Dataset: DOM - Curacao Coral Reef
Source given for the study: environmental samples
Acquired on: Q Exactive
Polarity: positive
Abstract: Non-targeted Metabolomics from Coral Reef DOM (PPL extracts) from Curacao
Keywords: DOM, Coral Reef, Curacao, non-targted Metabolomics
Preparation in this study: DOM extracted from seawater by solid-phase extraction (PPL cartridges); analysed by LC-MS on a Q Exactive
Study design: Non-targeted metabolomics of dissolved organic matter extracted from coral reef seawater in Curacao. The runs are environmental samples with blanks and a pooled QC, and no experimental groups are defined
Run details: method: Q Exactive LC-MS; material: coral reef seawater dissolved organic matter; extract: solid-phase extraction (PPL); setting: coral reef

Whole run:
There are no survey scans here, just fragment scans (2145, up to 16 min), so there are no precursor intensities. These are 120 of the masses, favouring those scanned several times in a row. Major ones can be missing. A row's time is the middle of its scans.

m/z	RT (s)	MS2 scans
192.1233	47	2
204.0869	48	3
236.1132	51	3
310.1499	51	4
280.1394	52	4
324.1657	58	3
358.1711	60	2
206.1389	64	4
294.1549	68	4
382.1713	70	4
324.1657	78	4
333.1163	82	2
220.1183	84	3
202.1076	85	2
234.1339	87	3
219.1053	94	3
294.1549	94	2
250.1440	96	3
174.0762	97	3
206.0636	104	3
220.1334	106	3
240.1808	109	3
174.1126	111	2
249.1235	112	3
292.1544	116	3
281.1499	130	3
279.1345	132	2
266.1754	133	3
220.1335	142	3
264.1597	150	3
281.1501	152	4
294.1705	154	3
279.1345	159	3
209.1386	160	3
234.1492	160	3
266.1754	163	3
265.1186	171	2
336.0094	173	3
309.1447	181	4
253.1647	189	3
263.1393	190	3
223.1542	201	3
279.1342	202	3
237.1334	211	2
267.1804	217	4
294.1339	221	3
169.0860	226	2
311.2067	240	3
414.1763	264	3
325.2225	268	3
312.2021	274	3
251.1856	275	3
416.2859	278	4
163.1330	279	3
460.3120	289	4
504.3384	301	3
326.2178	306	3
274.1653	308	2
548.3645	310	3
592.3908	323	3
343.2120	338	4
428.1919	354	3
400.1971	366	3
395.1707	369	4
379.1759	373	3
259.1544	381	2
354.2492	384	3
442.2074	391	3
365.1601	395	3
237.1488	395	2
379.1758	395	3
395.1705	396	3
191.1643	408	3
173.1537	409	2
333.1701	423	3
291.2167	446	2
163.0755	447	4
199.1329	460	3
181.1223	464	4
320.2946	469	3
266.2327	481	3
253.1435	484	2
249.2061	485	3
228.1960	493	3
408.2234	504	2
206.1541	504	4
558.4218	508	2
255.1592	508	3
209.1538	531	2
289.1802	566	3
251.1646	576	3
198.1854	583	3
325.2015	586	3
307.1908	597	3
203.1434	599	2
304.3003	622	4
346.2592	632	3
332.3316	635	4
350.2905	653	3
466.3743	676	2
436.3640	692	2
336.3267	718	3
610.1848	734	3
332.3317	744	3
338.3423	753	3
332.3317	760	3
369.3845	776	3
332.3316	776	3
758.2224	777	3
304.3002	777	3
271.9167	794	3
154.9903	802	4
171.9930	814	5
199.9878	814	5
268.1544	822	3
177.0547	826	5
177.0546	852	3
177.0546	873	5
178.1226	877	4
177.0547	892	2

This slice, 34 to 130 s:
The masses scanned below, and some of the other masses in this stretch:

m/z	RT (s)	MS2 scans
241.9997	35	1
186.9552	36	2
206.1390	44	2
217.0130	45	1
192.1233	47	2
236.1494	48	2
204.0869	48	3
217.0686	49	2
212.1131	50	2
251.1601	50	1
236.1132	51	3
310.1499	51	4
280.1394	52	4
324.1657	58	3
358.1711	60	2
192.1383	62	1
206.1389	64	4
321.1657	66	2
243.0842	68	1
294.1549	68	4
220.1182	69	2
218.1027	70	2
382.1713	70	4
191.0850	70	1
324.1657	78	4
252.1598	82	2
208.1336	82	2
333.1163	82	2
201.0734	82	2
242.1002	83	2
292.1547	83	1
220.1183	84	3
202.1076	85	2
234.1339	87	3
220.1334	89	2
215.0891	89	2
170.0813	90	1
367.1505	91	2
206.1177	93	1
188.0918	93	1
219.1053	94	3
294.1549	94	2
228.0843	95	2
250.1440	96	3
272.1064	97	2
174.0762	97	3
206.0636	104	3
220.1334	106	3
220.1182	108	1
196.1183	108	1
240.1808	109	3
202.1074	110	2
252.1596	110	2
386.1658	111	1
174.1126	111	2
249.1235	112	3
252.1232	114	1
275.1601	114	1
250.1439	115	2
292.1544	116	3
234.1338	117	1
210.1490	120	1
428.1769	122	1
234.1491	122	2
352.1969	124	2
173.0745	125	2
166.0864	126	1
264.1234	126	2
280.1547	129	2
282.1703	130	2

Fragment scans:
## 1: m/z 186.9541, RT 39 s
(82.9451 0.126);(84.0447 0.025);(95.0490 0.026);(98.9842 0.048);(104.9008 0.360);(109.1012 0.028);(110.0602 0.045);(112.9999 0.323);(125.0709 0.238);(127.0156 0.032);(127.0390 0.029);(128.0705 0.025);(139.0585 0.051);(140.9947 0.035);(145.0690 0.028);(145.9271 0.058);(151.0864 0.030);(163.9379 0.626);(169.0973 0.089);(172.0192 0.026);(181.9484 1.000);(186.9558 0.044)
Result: Likely inorganic or metal-containing ion. This scan alone may not settle the call.

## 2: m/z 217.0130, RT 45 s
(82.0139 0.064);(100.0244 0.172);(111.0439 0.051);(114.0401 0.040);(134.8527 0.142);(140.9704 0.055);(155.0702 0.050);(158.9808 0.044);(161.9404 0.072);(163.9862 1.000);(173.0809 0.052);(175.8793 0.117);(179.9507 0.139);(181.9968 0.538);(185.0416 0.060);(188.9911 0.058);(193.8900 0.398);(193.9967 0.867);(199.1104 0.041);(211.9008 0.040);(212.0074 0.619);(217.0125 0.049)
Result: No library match. Formula: undetermined.

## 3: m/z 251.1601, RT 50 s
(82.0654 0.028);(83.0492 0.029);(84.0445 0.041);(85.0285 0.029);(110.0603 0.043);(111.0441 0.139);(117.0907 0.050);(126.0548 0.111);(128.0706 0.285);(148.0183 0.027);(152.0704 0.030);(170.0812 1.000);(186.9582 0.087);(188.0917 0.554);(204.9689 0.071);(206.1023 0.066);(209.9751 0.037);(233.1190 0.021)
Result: Likely formula C10H19NO5 ([M+NH4]+, ion C10H23N2O5+). Class: Organooxygen compounds.

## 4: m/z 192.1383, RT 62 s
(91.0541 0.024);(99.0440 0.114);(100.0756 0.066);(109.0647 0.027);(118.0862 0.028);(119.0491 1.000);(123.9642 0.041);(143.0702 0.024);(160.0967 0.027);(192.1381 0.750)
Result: The ion is C12H18NO+. Class: Benzene and substituted derivatives.

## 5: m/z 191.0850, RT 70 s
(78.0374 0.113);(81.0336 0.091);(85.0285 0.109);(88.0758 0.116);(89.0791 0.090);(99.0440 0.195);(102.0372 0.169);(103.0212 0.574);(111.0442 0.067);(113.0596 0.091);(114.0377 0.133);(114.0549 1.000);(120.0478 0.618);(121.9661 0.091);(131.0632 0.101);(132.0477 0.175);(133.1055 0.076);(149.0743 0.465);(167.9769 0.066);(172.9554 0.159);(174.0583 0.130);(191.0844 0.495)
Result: Likely formula C7H14N2O2S ([M+H]+, ion C7H15N2O2S+). Class: Carboxylic acids and derivatives.
Chance of each structure for C7H14N2O2S [M+H]+:
  S-[2-(3-aminopropanoylamino)ethyl] ethanethioate, CC(=O)SCCNC(=O)CCN (38%)
  CC(=O)NCCC(=O)SCCN (in silico) (4%)
  none of these (58%)

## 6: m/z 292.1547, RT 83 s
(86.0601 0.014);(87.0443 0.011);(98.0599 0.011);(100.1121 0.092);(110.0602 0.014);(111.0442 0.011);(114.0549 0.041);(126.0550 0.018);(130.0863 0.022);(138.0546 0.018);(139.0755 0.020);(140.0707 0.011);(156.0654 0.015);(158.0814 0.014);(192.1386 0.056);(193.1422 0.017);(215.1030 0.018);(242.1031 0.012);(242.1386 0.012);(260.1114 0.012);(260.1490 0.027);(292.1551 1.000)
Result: The ion is C16H22NO4+.

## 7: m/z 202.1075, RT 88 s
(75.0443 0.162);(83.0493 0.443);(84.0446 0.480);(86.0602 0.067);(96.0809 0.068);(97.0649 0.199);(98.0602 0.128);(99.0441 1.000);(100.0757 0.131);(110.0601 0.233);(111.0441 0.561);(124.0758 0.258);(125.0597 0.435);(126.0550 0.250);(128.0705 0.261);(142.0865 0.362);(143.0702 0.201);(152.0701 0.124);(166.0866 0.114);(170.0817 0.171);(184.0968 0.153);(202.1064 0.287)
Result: The ion is C9H16NO4+. May be an in-source fragment.

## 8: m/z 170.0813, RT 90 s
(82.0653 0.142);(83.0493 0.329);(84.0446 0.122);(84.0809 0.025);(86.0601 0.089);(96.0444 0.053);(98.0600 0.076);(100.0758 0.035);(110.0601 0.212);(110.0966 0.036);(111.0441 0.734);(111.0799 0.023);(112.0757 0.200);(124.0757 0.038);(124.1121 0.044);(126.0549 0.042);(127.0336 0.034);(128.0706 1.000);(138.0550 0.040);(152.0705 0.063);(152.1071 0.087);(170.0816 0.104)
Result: The ion is C8H12NO3+. May be an in-source fragment.

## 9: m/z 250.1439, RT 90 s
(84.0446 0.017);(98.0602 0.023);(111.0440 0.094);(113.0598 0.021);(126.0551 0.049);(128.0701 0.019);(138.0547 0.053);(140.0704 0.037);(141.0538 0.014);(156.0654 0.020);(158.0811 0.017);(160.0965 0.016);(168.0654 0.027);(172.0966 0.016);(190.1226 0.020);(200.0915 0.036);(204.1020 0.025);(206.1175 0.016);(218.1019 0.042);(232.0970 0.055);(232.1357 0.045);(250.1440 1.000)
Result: The ion is C14H20NO3+.

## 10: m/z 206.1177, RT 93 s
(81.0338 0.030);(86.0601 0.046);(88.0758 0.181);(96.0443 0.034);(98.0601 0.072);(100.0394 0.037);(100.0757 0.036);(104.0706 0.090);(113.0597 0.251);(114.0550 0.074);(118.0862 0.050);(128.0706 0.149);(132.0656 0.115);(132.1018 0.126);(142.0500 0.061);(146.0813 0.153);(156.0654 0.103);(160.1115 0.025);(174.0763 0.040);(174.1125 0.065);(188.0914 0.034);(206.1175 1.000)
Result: The ion is C12H16NO2+.

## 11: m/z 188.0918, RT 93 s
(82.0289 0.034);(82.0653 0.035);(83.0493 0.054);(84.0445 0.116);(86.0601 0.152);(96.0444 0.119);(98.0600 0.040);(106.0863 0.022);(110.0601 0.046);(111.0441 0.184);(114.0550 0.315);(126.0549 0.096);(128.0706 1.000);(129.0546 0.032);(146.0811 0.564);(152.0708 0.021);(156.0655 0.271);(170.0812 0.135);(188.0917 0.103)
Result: The ion is C8H14NO4+. Class: Organooxygen compounds.

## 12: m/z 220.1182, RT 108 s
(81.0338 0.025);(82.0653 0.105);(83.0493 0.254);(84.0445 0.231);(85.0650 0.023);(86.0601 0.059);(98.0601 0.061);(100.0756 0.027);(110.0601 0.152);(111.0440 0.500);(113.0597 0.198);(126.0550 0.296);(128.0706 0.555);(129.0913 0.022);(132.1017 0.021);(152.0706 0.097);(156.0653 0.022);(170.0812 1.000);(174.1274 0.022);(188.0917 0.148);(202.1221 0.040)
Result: Likely formula C9H17NO5 ([M+H]+, ion C9H18NO5+). Class: Organooxygen compounds.

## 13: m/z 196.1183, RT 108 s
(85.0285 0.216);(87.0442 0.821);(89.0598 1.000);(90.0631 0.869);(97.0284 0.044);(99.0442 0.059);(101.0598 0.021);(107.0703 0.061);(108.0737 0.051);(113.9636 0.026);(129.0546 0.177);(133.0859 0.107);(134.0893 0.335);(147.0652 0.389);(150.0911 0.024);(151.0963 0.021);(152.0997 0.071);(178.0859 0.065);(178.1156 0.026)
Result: Likely formula C7H14O5 ([M+NH4]+, ion C7H18NO5+).

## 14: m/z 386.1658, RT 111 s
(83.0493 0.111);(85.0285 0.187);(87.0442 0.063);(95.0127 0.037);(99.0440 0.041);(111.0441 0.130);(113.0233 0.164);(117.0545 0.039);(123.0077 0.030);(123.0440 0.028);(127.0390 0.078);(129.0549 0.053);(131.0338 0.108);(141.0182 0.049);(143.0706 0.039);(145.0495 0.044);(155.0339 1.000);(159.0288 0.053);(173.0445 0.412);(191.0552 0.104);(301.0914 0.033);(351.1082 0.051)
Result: Likely formula C14H24O11 ([M+NH4]+, ion C14H28NO11+). Class: Organooxygen compounds.

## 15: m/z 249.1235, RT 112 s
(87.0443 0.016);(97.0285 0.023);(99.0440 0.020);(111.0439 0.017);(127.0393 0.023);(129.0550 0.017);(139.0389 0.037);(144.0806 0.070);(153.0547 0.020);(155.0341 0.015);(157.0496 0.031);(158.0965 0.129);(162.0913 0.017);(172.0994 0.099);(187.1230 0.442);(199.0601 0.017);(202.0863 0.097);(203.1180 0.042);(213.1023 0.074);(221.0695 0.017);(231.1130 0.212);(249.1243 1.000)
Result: Likely formula C13H16N2O3 ([M+H]+, ion C13H17N2O3+).

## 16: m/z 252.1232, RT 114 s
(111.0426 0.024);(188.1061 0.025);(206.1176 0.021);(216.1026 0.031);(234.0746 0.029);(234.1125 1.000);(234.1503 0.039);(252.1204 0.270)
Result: Likely formula C13H17NO4 ([M+H]+, ion C13H18NO4+). This scan alone may not settle the call.

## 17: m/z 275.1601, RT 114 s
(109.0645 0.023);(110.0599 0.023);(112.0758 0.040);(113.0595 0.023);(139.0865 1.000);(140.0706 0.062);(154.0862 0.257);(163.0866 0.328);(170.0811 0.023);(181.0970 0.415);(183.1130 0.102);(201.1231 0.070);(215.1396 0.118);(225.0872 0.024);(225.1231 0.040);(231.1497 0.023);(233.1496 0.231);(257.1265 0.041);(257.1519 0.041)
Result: The ion is C12H23N2O5+.

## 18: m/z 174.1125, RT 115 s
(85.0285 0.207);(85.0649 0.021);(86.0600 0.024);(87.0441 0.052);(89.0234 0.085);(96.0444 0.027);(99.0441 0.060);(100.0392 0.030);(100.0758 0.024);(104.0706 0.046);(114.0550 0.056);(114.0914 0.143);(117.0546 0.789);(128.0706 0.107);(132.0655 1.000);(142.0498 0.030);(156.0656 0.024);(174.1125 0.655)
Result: Likely formula C8H15NO3 ([M+H]+, ion C8H16NO3+).

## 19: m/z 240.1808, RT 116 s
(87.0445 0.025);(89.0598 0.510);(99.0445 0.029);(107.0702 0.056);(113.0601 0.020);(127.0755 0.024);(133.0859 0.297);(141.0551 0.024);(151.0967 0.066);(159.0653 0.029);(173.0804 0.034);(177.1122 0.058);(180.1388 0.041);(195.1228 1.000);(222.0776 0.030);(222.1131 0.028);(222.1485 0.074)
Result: Likely formula C10H22O5 ([M+NH4]+, ion C10H26NO5+). Class: Organooxygen compounds.
Chance of each structure for C10H22O5 [M+NH4]+:
  3,6,9,12-Tetraoxatetradecan-1-ol, CCOCCOCCOCCOCCO (43%)
  none of these (57%)

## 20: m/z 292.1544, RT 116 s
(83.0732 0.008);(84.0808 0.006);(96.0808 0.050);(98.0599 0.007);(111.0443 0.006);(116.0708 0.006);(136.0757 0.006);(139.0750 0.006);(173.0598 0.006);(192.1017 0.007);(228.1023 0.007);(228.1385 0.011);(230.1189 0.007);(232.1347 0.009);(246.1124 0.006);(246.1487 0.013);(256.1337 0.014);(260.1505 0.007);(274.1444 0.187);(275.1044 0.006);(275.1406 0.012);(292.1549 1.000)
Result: Likely formula C16H21NO4 ([M+H]+, ion C16H22NO4+).
Chance of each structure for C16H21NO4 [M+H]+:
  O=C1CC2CC3C(=O)C4(O)N5CCCC13C4(C2)C(O)CC5 (18%)
  O=C1C=C2C(O)(CCCN3CCC4=CCC(O)CC423)CO1 (12%)
  none of these (70%)

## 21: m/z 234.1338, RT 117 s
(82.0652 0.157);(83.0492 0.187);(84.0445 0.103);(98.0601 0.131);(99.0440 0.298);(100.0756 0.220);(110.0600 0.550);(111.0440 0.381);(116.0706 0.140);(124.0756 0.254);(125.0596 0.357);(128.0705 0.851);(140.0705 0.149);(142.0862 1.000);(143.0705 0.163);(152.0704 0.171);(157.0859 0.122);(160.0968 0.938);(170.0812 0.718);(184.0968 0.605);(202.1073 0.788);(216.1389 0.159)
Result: The ion is C10H20NO5+. Class: Organooxygen compounds.

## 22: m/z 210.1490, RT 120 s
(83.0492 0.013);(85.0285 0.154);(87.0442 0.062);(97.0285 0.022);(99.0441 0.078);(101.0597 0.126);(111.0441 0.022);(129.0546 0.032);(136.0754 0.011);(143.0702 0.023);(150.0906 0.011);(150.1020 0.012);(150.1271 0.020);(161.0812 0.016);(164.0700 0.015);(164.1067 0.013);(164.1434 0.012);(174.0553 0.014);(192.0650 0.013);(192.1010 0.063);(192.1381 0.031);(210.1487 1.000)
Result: The ion is C12H20NO2+.

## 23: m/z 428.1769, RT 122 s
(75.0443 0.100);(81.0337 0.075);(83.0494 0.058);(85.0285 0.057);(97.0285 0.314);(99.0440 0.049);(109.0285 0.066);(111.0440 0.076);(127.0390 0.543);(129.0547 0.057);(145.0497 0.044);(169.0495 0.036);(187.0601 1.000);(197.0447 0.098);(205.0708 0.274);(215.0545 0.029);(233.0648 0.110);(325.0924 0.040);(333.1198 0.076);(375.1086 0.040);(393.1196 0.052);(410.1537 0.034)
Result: Likely formula C16H26O12 ([M+NH4]+, ion C16H30NO12+).

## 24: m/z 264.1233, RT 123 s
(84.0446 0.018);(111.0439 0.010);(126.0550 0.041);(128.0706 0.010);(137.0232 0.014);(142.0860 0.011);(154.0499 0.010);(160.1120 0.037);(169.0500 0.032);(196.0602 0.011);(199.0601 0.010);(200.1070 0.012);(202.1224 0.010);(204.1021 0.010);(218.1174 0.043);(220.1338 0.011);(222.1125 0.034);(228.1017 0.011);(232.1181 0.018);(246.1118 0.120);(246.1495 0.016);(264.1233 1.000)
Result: The ion is C14H18NO4+.

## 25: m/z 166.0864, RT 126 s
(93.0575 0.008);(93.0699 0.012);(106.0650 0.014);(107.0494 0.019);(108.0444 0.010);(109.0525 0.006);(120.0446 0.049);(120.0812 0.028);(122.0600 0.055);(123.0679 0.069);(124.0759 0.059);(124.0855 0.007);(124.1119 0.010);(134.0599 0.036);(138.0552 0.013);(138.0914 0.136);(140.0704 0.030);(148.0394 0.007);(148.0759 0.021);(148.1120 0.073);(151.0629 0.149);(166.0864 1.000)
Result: The ion is C9H12NO2+.

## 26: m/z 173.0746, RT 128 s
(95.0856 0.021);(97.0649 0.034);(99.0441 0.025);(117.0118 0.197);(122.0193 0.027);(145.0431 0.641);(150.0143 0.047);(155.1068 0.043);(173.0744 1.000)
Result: Likely formula C7H12N2OS ([M+H]+, ion C7H13N2OS+).

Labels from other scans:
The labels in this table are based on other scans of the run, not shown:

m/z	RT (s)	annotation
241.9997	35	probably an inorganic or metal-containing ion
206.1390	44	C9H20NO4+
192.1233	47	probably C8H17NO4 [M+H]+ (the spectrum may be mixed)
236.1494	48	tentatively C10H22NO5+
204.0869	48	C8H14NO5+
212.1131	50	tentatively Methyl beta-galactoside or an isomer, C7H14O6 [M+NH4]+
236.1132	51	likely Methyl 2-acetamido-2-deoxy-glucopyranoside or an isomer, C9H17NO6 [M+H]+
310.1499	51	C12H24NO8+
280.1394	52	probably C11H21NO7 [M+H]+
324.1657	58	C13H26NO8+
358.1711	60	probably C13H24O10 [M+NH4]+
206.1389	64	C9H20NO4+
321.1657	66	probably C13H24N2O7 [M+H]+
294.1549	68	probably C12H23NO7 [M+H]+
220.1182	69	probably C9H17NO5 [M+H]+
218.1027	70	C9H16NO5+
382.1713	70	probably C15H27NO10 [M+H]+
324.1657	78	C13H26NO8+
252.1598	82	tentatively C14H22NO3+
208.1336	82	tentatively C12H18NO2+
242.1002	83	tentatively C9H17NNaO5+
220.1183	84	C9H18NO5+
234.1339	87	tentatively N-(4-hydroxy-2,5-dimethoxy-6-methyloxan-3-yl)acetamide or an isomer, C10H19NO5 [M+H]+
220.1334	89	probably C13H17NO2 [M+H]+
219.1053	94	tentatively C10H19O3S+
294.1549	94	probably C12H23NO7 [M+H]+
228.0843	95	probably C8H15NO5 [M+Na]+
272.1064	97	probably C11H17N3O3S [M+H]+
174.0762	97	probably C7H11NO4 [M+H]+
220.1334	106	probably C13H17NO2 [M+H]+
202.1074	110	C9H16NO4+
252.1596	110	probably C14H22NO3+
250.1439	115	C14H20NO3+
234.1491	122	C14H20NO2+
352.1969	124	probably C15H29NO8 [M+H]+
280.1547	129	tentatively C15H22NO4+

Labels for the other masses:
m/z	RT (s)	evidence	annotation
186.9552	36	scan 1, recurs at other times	probably an inorganic or metal-containing ion (perhaps background, or a peak's tail)
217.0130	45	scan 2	unassigned
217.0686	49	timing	probably [M+Na]+ of the molecule that gives 212.1131 (tentatively Methyl beta-galactoside or an isomer)
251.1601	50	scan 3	probably C10H19NO5 [M+NH4]+
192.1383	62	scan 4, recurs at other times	C12H18NO+ (perhaps background, or a peak's tail)
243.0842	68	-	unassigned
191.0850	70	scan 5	probably C7H14N2O2S [M+H]+
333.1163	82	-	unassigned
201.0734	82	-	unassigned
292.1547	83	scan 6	C16H22NO4+
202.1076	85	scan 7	C9H16NO4+
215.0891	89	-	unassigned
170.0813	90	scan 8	C8H12NO3+
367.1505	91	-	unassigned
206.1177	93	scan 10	C12H16NO2+
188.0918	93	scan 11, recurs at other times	C8H14NO4+ (perhaps background, or a peak's tail)
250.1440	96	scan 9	C14H20NO3+
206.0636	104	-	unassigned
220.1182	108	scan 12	probably C9H17NO5 [M+H]+
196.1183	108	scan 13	probably C7H14O5 [M+NH4]+
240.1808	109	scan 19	probably C10H22O5 [M+NH4]+
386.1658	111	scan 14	probably C14H24O11 [M+NH4]+
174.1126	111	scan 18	probably C8H15NO3 [M+H]+
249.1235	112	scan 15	probably C13H16N2O3 [M+H]+
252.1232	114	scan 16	probably C13H17NO4 [M+H]+
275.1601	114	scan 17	C12H23N2O5+
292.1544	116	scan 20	probably C16H21NO4 [M+H]+
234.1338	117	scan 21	C10H20NO5+
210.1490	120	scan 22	C12H20NO2+
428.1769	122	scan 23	probably C16H26O12 [M+NH4]+
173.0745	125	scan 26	probably C7H12N2OS [M+H]+
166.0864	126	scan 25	C9H12NO2+
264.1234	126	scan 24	C14H18NO4+
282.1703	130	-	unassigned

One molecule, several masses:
- At 50 s, 2 masses probably come from one molecule, tentatively Methyl beta-galactoside or an isomer (C7H14O6): 212.1131 [M+NH4]+ and 217.0686 [M+Na]+.